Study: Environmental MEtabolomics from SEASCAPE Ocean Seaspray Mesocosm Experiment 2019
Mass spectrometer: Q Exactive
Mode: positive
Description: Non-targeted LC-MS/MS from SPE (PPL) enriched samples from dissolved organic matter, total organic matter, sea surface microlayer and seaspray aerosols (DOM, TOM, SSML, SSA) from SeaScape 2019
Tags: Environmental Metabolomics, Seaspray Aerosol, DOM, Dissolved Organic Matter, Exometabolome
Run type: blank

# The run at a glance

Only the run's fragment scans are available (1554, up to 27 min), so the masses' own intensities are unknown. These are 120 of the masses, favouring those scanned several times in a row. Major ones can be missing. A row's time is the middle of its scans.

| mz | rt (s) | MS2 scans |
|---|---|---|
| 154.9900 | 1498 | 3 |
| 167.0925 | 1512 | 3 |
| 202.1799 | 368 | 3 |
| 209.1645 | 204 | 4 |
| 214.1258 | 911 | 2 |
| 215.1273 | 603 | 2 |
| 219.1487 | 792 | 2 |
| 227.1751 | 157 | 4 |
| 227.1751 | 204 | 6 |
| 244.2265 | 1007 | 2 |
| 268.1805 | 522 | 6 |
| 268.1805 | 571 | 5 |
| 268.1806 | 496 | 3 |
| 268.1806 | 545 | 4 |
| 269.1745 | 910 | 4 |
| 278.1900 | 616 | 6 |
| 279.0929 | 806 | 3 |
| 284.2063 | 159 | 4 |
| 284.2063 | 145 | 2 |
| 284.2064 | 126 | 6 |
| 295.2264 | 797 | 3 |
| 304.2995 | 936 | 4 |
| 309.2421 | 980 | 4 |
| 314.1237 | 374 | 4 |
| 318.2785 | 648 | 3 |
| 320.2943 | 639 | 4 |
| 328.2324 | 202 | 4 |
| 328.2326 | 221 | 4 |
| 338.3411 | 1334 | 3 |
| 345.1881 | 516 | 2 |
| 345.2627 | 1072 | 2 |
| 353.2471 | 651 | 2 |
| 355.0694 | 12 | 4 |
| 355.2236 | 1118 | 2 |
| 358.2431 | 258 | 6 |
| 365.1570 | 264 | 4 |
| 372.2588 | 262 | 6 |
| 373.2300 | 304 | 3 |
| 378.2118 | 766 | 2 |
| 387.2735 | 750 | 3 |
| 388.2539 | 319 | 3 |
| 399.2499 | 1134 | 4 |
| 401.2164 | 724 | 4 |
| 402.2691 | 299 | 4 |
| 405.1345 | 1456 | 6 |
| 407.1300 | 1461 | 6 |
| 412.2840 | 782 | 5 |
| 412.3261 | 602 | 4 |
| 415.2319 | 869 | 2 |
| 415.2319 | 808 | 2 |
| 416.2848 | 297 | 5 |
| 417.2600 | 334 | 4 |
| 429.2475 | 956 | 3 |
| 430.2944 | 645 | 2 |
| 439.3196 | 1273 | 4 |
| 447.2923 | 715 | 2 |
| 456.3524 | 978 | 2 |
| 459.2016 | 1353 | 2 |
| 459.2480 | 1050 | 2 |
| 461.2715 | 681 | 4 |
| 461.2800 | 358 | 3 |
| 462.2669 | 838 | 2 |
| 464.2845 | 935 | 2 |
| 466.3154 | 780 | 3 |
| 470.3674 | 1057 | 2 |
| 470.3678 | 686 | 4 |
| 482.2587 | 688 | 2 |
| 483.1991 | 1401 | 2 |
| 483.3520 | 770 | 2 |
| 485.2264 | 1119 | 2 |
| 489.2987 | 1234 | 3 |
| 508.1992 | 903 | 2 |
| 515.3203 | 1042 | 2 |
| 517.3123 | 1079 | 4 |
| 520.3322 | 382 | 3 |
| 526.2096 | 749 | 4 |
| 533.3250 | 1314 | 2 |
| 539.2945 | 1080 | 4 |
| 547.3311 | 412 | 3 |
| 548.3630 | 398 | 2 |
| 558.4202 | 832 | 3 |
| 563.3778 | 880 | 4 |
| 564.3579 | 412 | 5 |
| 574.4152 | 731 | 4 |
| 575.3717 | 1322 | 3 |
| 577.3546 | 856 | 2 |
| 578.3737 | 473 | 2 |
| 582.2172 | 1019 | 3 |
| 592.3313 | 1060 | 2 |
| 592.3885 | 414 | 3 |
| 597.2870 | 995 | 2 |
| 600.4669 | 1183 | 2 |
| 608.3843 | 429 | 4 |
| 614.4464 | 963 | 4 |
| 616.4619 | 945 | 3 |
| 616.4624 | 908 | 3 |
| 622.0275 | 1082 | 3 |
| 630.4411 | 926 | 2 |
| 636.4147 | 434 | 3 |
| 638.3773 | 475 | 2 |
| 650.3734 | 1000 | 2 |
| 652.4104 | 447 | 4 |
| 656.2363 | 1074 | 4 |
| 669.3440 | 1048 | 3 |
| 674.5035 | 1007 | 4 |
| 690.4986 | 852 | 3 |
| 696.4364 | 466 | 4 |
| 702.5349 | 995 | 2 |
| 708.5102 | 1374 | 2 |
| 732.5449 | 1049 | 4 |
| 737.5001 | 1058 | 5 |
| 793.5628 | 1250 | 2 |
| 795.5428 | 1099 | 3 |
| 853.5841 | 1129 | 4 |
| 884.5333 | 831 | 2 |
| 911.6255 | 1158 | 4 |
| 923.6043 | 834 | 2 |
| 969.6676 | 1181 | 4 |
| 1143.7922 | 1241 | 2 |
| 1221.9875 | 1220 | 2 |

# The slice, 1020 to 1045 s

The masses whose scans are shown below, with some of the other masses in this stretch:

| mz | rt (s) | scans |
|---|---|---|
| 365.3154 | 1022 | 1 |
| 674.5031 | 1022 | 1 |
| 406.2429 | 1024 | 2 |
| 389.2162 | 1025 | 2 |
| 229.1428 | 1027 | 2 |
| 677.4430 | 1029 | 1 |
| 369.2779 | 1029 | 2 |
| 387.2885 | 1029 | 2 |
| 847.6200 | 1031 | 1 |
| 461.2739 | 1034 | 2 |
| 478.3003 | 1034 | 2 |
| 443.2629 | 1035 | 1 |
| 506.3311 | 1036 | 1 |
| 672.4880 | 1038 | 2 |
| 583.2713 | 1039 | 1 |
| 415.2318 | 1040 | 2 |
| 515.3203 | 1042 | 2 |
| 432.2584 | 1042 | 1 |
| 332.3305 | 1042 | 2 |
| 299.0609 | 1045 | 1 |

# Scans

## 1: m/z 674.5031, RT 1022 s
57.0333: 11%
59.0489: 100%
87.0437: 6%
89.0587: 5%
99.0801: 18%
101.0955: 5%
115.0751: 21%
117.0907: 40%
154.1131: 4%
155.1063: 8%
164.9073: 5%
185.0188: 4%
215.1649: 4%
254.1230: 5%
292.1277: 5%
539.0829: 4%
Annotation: [M+NH4]+ of C33H68O12, probably PPG (11), CC(O)COC(C)COC(C)COC(C)COC(C)COC(C)COC(C)COC(C)COC(C)COC(C)COC(C)CO. Confidence 0.83. Likely class: Organooxygen compounds.
Ranked candidates for C33H68O12 [M+NH4]+:
  PPG (11), CC(O)COC(C)COC(C)COC(C)COC(C)COC(C)COC(C)COC(C)COC(C)COC(C)COC(C)CO: 83%
  none of these: 17%
Fragment ions:
  254.1230 C9H20NO7+
  155.1063 C9H15O2+
  117.0907 C6H13O2+
  115.0751 C6H11O2+
  101.0955 C6H13O+
  99.0801 C6H11O+
  89.0587 C4H9O2+ (piece *COC(C)CO)
  87.0437 C4H7O2+
  59.0489 C3H7O+
  57.0333 C3H5O+

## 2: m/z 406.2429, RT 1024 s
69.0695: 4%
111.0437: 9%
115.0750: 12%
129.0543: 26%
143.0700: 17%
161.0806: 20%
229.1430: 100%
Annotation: Ion C19H36NO8+, likely [M+NH4]+ of C19H32O8; structure open. Confidence 0.99.
Ranked candidates for C19H32O8 [M+NH4]+:
  COC(=O)CCCCC(=O)OCC(C)(C)COC(=O)CCCCC(=O)OC (in silico): 12%
  none of these: 88%
Fragment ions:
  229.1430 C12H21O4+ (loss of C7H15NO4)
  161.0806 C7H13O4+
  143.0700 C7H11O3+
  129.0543 C6H9O3+
  115.0750 C6H11O2+
  111.0437 C6H7O2+

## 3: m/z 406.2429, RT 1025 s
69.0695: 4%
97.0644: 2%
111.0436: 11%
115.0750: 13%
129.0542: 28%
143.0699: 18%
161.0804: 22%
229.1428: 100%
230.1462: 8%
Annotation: Ion C19H36NO8+, likely [M+NH4]+ of C19H32O8; structure open. Confidence 0.99.
Ranked candidates for C19H32O8 [M+NH4]+:
  COC(=O)CCCCC(=O)OCC(C)(C)COC(=O)CCCCC(=O)OC (in silico): 12%
  none of these: 88%
Fragment ions:
  229.1428 C12H21O4+ (loss of C7H15NO4)
  161.0804 C7H13O4+
  143.0699 C7H11O3+
  129.0542 C6H9O3+
  115.0750 C6H11O2+
  111.0436 C6H7O2+

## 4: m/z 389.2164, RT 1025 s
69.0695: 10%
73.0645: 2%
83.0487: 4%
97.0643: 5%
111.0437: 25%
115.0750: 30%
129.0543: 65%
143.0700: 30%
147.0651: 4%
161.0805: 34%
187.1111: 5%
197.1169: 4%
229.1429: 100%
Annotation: Comes out with scan 2, and together they fit one molecule, C19H32O8, as [M+NH4]+ there and [M+H]+ here. So this ion is probably C19H33O8+.
Fragment ions:
  229.1429 C12H21O4+ (loss of C7H12O4)
  187.1111 C13H15O+
  161.0805 C7H13O4+
  143.0700 C7H11O3+
  129.0543 C6H9O3+
  115.0750 C6H11O2+
  111.0437 C6H7O2+
  97.0643 C6H9O+
  69.0695 C5H9+

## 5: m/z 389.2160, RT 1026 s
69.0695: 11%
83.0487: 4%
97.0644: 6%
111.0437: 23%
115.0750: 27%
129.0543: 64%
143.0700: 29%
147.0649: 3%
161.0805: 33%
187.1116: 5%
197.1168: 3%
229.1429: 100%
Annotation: Elutes with scan 2, and the two masses fit one molecule, C19H32O8, as [M+NH4]+ there and [M+H]+ here. The ion is then C19H33O8+.
Fragment ions:
  229.1429 C12H21O4+ (loss of C7H12O4)
  187.1116 C13H15O+
  161.0805 C7H13O4+
  143.0700 C7H11O3+
  129.0543 C6H9O3+
  115.0750 C6H11O2+
  111.0437 C6H7O2+
  97.0644 C6H9O+
  69.0695 C5H9+

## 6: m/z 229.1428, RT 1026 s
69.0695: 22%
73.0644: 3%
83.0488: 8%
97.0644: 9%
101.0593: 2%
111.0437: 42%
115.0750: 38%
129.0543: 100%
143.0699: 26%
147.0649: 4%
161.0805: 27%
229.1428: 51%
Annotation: Ion formula C12H21O4+; adduct and structure open. Confidence 0.99.
Fragment ions:
  229.1428 precursor
  161.0805 C7H13O4+ (loss of C5H8)
  147.0649 C6H11O4+ (loss of C6H10)
  143.0699 C7H11O3+ (loss of C5H10O)
  129.0543 C6H9O3+ (loss of C6H12O)
  115.0750 C6H11O2+ (loss of C6H10O2)
  111.0437 C6H7O2+ (loss of C6H14O2)
  97.0644 C6H9O+ (loss of C6H12O3)
  83.0488 C5H7O+ (loss of C7H14O3)
  69.0695 C5H9+ (loss of C7H12O4)

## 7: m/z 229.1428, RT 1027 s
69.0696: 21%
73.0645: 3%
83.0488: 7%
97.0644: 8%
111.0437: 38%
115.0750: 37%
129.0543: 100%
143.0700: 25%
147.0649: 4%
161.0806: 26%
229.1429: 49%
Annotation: Ion formula C12H21O4+; adduct and structure open. Confidence 0.99.
Fragment ions:
  229.1429 precursor
  161.0806 C7H13O4+ (loss of C5H8)
  143.0700 C7H11O3+ (loss of C5H10O)
  129.0543 C6H9O3+ (loss of C6H12O)
  115.0750 C6H11O2+ (loss of C6H10O2)
  111.0437 C6H7O2+ (loss of C6H14O2)
  97.0644 C6H9O+ (loss of C6H12O3)
  83.0488 C5H7O+ (loss of C7H14O3)
  69.0696 C5H9+ (loss of C7H12O4)

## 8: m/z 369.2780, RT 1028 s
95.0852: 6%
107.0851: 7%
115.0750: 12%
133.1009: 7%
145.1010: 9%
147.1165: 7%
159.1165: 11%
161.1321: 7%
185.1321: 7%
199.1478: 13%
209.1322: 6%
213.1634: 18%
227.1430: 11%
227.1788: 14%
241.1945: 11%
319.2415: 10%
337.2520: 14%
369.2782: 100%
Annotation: Ion formula C25H37O2+; adduct and structure open. Confidence 1.00. Likely class: Steroids and steroid derivatives.
Fragment ions:
  369.2782 precursor
  337.2520 C24H33O+ (loss of CH4O)
  319.2415 C24H31+
  241.1945 C18H25+ (loss of C7H12O2)
  227.1788 C17H23+ (loss of C8H14O2)
  227.1430 C16H19O+ (loss of C9H18O)
  213.1634 C16H21+ (loss of C9H16O2)
  209.1322 C16H17+ (loss of C9H20O2)
  199.1478 C15H19+ (loss of C10H18O2)
  185.1321 C14H17+ (loss of C11H20O2)
  161.1321 C12H17+
  159.1165 C12H15+
  147.1165 C11H15+
  145.1010 C11H13+
  133.1009 C10H13+
  115.0750 C6H11O2+
  107.0851 C8H11+
  95.0852 C7H11+

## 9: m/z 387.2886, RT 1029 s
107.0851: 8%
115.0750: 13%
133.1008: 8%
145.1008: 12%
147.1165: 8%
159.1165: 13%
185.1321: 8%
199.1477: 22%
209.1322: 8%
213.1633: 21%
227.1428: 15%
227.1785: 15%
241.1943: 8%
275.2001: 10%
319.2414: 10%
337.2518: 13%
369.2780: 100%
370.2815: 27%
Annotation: [M+H-2H2O]+ of C25H42O5: Cholic Acid, Methyl Ester, COC(=O)CCC(C)C1CCC2C3C(O)CC4CC(O)CCC4(C)C3CC(O)C12C. Confidence 0.93. Likely class: Steroids and steroid derivatives.
Ranked candidates for C25H42O5 [M+H-2H2O]+:
  Cholic Acid, Methyl Ester, COC(=O)CCC(C)C1CCC2C3C(O)CC4CC(O)CCC4(C)C3CC(O)C12C: 93%
  none of these: 7%
Fragment ions:
  369.2780 C25H37O2+ (loss of H2O)
  337.2518 C24H33O+
  319.2414 C24H31+
  275.2001 C18H27O2+ (loss of C7H12O)
  241.1943 C18H25+ (loss of C7H14O3)
  227.1785 C17H23+ (loss of C8H16O3)
  227.1428 C16H19O+ (loss of C9H20O2)
  213.1633 C16H21+ (loss of C9H18O3)
  209.1322 C16H17+
  199.1477 C15H19+ (loss of C10H20O3)
  185.1321 C14H17+
  159.1165 C12H15+
  147.1165 C11H15+
  145.1008 C11H13+
  133.1008 C10H13+
  115.0750 C6H11O2+ (piece *C(C)CCC(=O)OC)
  107.0851 C8H11+

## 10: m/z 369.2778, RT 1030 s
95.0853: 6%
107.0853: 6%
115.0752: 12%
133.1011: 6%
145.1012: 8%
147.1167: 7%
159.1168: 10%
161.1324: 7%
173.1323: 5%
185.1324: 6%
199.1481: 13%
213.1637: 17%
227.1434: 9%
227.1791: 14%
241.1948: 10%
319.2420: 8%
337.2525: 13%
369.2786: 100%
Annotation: Ion formula C25H37O2+; adduct and structure open. Confidence 1.00. Likely class: Steroids and steroid derivatives.
Fragment ions:
  369.2786 precursor
  337.2525 C24H33O+ (loss of CH4O)
  319.2420 C24H31+
  241.1948 C18H25+ (loss of C7H12O2)
  227.1791 C17H23+ (loss of C8H14O2)
  227.1434 C16H19O+ (loss of C9H18O)
  213.1637 C16H21+ (loss of C9H16O2)
  199.1481 C15H19+ (loss of C10H18O2)
  185.1324 C14H17+ (loss of C11H20O2)
  173.1323 C13H17+ (loss of C12H20O2)
  161.1324 C12H17+
  159.1168 C12H15+
  147.1167 C11H15+
  145.1012 C11H13+
  133.1011 C10H13+
  115.0752 C6H11O2+
  107.0853 C8H11+
  95.0853 C7H11+

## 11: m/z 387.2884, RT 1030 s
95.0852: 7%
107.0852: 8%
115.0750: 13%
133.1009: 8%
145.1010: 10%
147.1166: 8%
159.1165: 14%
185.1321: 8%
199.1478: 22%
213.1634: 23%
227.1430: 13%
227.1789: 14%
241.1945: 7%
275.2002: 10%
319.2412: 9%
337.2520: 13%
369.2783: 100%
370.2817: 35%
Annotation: [M+H-2H2O]+ of C25H42O5: Cholic Acid, Methyl Ester, COC(=O)CCC(C)C1CCC2C3C(O)CC4CC(O)CCC4(C)C3CC(O)C12C. Confidence 0.92. Likely class: Steroids and steroid derivatives.
Ranked candidates for C25H42O5 [M+H-2H2O]+:
  Cholic Acid, Methyl Ester, COC(=O)CCC(C)C1CCC2C3C(O)CC4CC(O)CCC4(C)C3CC(O)C12C: 92%
  none of these: 8%
Fragment ions:
  369.2783 C25H37O2+ (loss of H2O)
  337.2520 C24H33O+
  319.2412 C24H31+
  275.2002 C18H27O2+ (loss of C7H12O)
  241.1945 C18H25+ (loss of C7H14O3)
  227.1789 C17H23+ (loss of C8H16O3)
  227.1430 C16H19O+ (loss of C9H20O2)
  213.1634 C16H21+ (loss of C9H18O3)
  199.1478 C15H19+ (loss of C10H20O3)
  185.1321 C14H17+
  159.1165 C12H15+
  147.1166 C11H15+
  145.1010 C11H13+
  133.1009 C10H13+
  115.0750 C6H11O2+ (piece *C(C)CCC(=O)OC)
  107.0852 C8H11+
  95.0852 C7H11+

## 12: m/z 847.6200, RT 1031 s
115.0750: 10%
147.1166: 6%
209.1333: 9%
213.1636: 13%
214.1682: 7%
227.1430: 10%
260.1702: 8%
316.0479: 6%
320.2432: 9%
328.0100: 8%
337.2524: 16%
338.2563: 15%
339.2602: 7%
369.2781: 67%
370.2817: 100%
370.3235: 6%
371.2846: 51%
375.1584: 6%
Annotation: Small ions: 147.1166 C11H15+, 115.0750 C6H11O2+.

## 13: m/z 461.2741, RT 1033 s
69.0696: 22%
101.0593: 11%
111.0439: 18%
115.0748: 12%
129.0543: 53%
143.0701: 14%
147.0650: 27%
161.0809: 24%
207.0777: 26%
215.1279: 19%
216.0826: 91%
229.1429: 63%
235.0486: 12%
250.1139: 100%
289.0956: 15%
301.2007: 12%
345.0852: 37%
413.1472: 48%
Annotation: Ion C23H41O9+, likely [M+H]+ of C23H40O9; structure open. Much of the strong signal is not assigned to this ion.

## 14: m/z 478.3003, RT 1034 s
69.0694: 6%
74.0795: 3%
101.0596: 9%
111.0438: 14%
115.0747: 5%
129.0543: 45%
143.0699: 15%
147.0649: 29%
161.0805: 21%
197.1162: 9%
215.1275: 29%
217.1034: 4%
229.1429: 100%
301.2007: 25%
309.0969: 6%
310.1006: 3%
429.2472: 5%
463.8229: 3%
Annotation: Elutes with scan 13, and together they fit one molecule, C23H40O9, as [M+H]+ there and [M+NH4]+ here. So this ion is probably C23H44NO9+.
Fragment ions:
  429.2472 C22H37O8+
  301.2007 C16H29O5+ (loss of C7H15NO4)
  229.1429 C12H21O4+
  215.1275 C11H19O4+
  197.1162 C11H17O3+
  161.0805 C7H13O4+
  147.0649 C6H11O4+
  143.0699 C7H11O3+
  129.0543 C6H9O3+
  115.0747 C6H11O2+
  111.0438 C6H7O2+
  101.0596 C5H9O2+
  69.0694 C5H9+

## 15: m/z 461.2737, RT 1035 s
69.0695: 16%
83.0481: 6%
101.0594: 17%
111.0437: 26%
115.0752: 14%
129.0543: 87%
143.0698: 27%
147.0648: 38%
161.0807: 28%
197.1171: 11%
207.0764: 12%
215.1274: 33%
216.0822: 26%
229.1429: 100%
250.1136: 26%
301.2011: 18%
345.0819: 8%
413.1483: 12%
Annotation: Ion C23H41O9+, likely [M+H]+ of C23H40O9; structure open. Confidence 0.97.
Fragment ions:
  301.2011 C16H29O5+ (loss of C7H12O4)
  229.1429 C12H21O4+
  215.1274 C11H19O4+
  197.1171 C11H17O3+
  161.0807 C7H13O4+
  147.0648 C6H11O4+
  143.0698 C7H11O3+
  129.0543 C6H9O3+
  115.0752 C6H11O2+
  111.0437 C6H7O2+
  101.0594 C5H9O2+
  83.0481 C5H7O+
  69.0695 C5H9+

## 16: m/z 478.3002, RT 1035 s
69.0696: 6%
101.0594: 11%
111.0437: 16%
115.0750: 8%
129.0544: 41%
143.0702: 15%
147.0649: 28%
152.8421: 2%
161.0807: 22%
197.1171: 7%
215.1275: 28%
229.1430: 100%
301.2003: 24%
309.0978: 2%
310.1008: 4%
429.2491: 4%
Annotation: Elutes with scan 13, and the two masses fit one molecule, C23H40O9, as [M+H]+ there and [M+NH4]+ here. So this ion is probably C23H44NO9+.
Fragment ions:
  301.2003 C16H29O5+ (loss of C7H15NO4)
  229.1430 C12H21O4+
  215.1275 C11H19O4+
  197.1171 C11H17O3+
  161.0807 C7H13O4+
  147.0649 C6H11O4+
  143.0702 C7H11O3+
  129.0544 C6H9O3+
  115.0750 C6H11O2+
  111.0437 C6H7O2+
  101.0594 C5H9O2+
  69.0696 C5H9+

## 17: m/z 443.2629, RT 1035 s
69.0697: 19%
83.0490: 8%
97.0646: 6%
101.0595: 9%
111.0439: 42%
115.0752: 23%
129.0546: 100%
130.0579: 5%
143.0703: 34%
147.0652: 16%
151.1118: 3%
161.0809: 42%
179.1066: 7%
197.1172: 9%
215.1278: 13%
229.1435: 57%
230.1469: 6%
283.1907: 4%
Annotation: Comes out with scan 13, and together they fit one molecule, C23H40O9, as [M+H]+ there and [M+H-H2O]+ here. The ion is then C23H39O8+.
Fragment ions:
  229.1435 C12H21O4+
  215.1278 C11H19O4+
  197.1172 C11H17O3+
  179.1066 C11H15O2+
  161.0809 C7H13O4+
  147.0652 C6H11O4+
  143.0703 C7H11O3+
  129.0546 C6H9O3+
  115.0752 C6H11O2+
  111.0439 C6H7O2+
  101.0595 C5H9O2+
  97.0646 C6H9O+
  83.0490 C5H7O+
  69.0697 C5H9+

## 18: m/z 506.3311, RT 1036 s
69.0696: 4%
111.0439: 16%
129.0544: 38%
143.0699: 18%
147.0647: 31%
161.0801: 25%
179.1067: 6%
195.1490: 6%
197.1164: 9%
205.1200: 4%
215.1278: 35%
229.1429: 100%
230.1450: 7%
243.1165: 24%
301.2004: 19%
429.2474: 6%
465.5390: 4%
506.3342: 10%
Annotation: Ion C25H48NO9+, likely [M+NH4]+ of C25H44O9; structure open. Confidence 0.91.
Fragment ions:
  506.3342 precursor
  429.2474 C22H37O8+
  301.2004 C16H29O5+
  243.1165 C19H15+
  229.1429 C12H21O4+
  215.1278 C11H19O4+
  197.1164 C11H17O3+
  179.1067 C11H15O2+
  161.0801 C7H13O4+
  147.0647 C6H11O4+
  143.0699 C7H11O3+
  129.0544 C6H9O3+
  111.0439 C6H7O2+
  69.0696 C5H9+

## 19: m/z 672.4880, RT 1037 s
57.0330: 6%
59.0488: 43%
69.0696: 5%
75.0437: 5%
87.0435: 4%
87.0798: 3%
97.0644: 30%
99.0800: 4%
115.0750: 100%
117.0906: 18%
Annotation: Ion C33H70NO12+, likely [M+NH4]+ of C33H66O12; structure open. Confidence 0.95. Likely class: Organooxygen compounds.
Ranked candidates:
  CC(O)COC(C)COC(C)COC(C)COC(C)COC(C)COC(C)COC(C)COC(C)COC(C)COCC1CO1 as [M+NH4]+ (in silico): 15%
  CC(O)COC(C)COC(C)COCCN(CCOCC(C)OCC(C)OCC(C)O)CCOC(C)COC(C)COC(C)CO as [M+H]+: 13%
  none of these: 72%
Fragment ions:
  117.0906 C6H13O2+
  115.0750 C6H11O2+
  97.0644 C6H9O+
  87.0435 C4H7O2+
  75.0437 C3H7O2+
  69.0696 C5H9+
  59.0488 C3H7O+
  57.0330 C3H5O+

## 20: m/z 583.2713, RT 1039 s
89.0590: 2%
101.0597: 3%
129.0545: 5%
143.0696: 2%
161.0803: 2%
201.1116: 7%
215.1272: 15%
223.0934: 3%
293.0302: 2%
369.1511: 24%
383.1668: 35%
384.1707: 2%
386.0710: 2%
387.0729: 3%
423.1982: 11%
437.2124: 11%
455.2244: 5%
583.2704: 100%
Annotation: Ion C27H44NaO12+, likely [M+Na]+ of C27H44O12; structure open. Confidence 0.98. Likely class: Carboxylic acids and derivatives.
Fragment ions:
  583.2704 precursor
  455.2244 C21H36NaO9+ (loss of C6H8O3)
  437.2124 C21H34NaO8+ (loss of C6H10O4)
  423.1982 C20H32NaO8+ (loss of C7H12O4)
  383.1668 C17H28NaO8+
  369.1511 C16H26NaO8+
  223.0934 C10H16NaO4+
  215.1272 C11H19O4+
  201.1116 C10H17O4+
  161.0803 C7H13O4+
  143.0696 C7H11O3+
  129.0545 C6H9O3+
  101.0597 C5H9O2+
  89.0590 C4H9O2+

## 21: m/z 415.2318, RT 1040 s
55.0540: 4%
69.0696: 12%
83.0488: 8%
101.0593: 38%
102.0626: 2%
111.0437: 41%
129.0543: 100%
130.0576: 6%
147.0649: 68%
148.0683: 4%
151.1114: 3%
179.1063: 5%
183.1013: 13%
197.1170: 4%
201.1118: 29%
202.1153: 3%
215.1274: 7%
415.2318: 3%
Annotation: Ion C21H35O8+, likely [M+H]+ of C21H34O8; structure open. Confidence 0.85.
Fragment ions:
  415.2318 precursor
  215.1274 C11H19O4+
  201.1118 C10H17O4+
  183.1013 C10H15O3+
  179.1063 C11H15O2+
  147.0649 C6H11O4+
  129.0543 C6H9O3+
  111.0437 C6H7O2+
  101.0593 C5H9O2+
  83.0488 C5H7O+
  69.0696 C5H9+

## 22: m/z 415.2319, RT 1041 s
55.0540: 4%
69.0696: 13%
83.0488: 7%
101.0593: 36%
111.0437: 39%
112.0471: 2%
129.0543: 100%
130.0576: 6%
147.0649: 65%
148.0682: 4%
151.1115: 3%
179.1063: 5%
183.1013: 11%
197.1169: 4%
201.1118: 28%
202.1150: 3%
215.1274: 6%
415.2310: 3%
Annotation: Ion C21H35O8+, likely [M+H]+ of C21H34O8; structure open. Confidence 0.85.
Fragment ions:
  415.2310 precursor
  215.1274 C11H19O4+
  201.1118 C10H17O4+
  197.1169 C11H17O3+
  183.1013 C10H15O3+
  179.1063 C11H15O2+
  147.0649 C6H11O4+
  129.0543 C6H9O3+
  111.0437 C6H7O2+
  101.0593 C5H9O2+
  83.0488 C5H7O+
  69.0696 C5H9+

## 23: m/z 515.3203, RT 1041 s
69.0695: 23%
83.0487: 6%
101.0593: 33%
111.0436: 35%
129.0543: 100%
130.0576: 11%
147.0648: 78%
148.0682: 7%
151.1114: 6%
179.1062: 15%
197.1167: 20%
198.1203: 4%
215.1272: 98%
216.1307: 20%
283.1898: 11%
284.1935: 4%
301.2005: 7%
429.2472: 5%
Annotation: Ranked ion formulas (unconfirmed): C27H47O9+ 0.62. The first would be C27H46O9 as [M+H]+. Assuming C27H47O9+: fragment formulas: 429.2472 C22H37O8+, 301.2005 C16H29O5+, 283.1898 C16H27O4+, 215.1272 C11H19O4+, 197.1167 C11H17O3+, 179.1062 C11H15O2+, 151.1114 C10H15O+, 147.0648 C6H11O4+, 129.0543 C6H9O3+, 111.0436 C6H7O2+, 101.0593 C5H9O2+, 83.0487 C5H7O+, 69.0695 C5H9+.

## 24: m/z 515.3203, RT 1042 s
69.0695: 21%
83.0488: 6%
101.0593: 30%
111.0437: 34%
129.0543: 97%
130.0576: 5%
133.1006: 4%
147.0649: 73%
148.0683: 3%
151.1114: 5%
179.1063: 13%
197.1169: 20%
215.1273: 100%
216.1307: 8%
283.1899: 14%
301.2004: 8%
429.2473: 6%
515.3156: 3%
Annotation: Ranked ion formulas (unconfirmed): C27H47O9+ 0.84. Assuming C27H47O9+: assigned ions: 429.2473 C22H37O8+, 301.2004 C16H29O5+, 283.1899 C16H27O4+, 215.1273 C11H19O4+, 197.1169 C11H17O3+, 179.1063 C11H15O2+, 151.1114 C10H15O+, 147.0649 C6H11O4+, 129.0543 C6H9O3+, 111.0437 C6H7O2+, 101.0593 C5H9O2+, 83.0488 C5H7O+, 69.0695 C5H9+.

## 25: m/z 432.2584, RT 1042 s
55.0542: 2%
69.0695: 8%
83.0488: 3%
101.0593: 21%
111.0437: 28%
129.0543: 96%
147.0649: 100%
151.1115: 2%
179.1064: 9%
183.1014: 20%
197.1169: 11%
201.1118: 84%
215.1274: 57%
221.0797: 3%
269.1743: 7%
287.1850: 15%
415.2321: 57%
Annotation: Comes out with scan 21, and the two masses fit one molecule, C21H34O8, as [M+H]+ there and [M+NH4]+ here. The ion is then C21H38NO8+.
Fragment ions:
  415.2321 C21H35O8+ (loss of NH3)
  287.1850 C15H27O5+ (loss of C6H11NO3)
  269.1743 C15H25O4+ (loss of C6H13NO4)
  215.1274 C11H19O4+
  201.1118 C10H17O4+
  197.1169 C11H17O3+
  183.1014 C10H15O3+
  179.1064 C11H15O2+
  147.0649 C6H11O4+
  129.0543 C6H9O3+
  111.0437 C6H7O2+
  101.0593 C5H9O2+
  69.0695 C5H9+

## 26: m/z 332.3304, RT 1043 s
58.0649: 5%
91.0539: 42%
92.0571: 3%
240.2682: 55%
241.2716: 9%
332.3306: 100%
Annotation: Benzyl-dimethyl-tetradecylammonium, CCCCCCCCCCCCCC[N+](C)(C)Cc1ccccc1 or a close isomer (C23H42N, [M]+). Confidence 0.97. Likely class: Benzene and substituted derivatives.
Fragment ions:
  332.3306 precursor
  240.2682 C16H34N+ (loss of C7H8)
  91.0539 C7H7+
  58.0649 C3H8N+

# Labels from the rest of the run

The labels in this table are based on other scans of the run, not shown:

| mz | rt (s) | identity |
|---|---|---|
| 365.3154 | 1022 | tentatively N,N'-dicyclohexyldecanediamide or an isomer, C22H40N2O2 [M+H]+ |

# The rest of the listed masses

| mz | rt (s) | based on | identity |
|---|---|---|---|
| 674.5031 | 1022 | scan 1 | likely PPG (11), C33H68O12 [M+NH4]+, usually a lab contaminant |
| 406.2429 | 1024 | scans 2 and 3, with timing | probably [M+NH4]+ of the molecule that gives 389.2162 (C19H32O8) |
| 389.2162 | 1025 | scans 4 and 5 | probably C19H32O8 [M+H]+ |
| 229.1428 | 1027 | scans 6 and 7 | C12H21O4+ |
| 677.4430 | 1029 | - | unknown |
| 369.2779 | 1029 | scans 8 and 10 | C25H37O2+ |
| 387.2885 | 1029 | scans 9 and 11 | Cholic Acid, Methyl Ester, C25H42O5 [M+H-2H2O]+ |
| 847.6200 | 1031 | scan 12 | unknown |
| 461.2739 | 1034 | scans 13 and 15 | probably C23H40O9 [M+H]+ (the spectrum may be mixed) |
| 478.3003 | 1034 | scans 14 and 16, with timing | probably [M+NH4]+ of the molecule that gives 461.2739 (C23H40O9) |
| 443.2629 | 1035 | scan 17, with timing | probably [M+H-H2O]+ of the molecule that gives 461.2739 (C23H40O9) |
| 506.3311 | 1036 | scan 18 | probably C25H44O9 [M+NH4]+ |
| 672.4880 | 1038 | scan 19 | probably C33H66O12 [M+NH4]+ |
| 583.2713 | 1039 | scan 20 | probably C27H44O12 [M+Na]+ |
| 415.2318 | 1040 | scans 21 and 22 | probably C21H34O8 [M+H]+ |
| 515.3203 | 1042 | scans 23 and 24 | unknown |
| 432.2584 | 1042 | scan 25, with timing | probably [M+NH4]+ of the molecule that gives 415.2318 (C21H34O8) |
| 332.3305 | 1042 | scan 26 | Benzyl-dimethyl-tetradecylammonium or an isomer, C23H42N [M]+, usually a lab contaminant |
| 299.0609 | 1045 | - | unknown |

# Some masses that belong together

- At 1025 s, 2 masses probably come from one molecule, C19H32O8: 389.2162 [M+H]+ and 406.2429 [M+NH4]+.
- At 1034 s, 3 masses probably come from one molecule, C23H40O9: 461.2739 [M+H]+, 478.3003 [M+NH4]+ and 443.2629 [M+H-H2O]+.
- At 1040 s, 2 masses probably come from one molecule, C21H34O8: 415.2318 [M+H]+ and 432.2584 [M+NH4]+.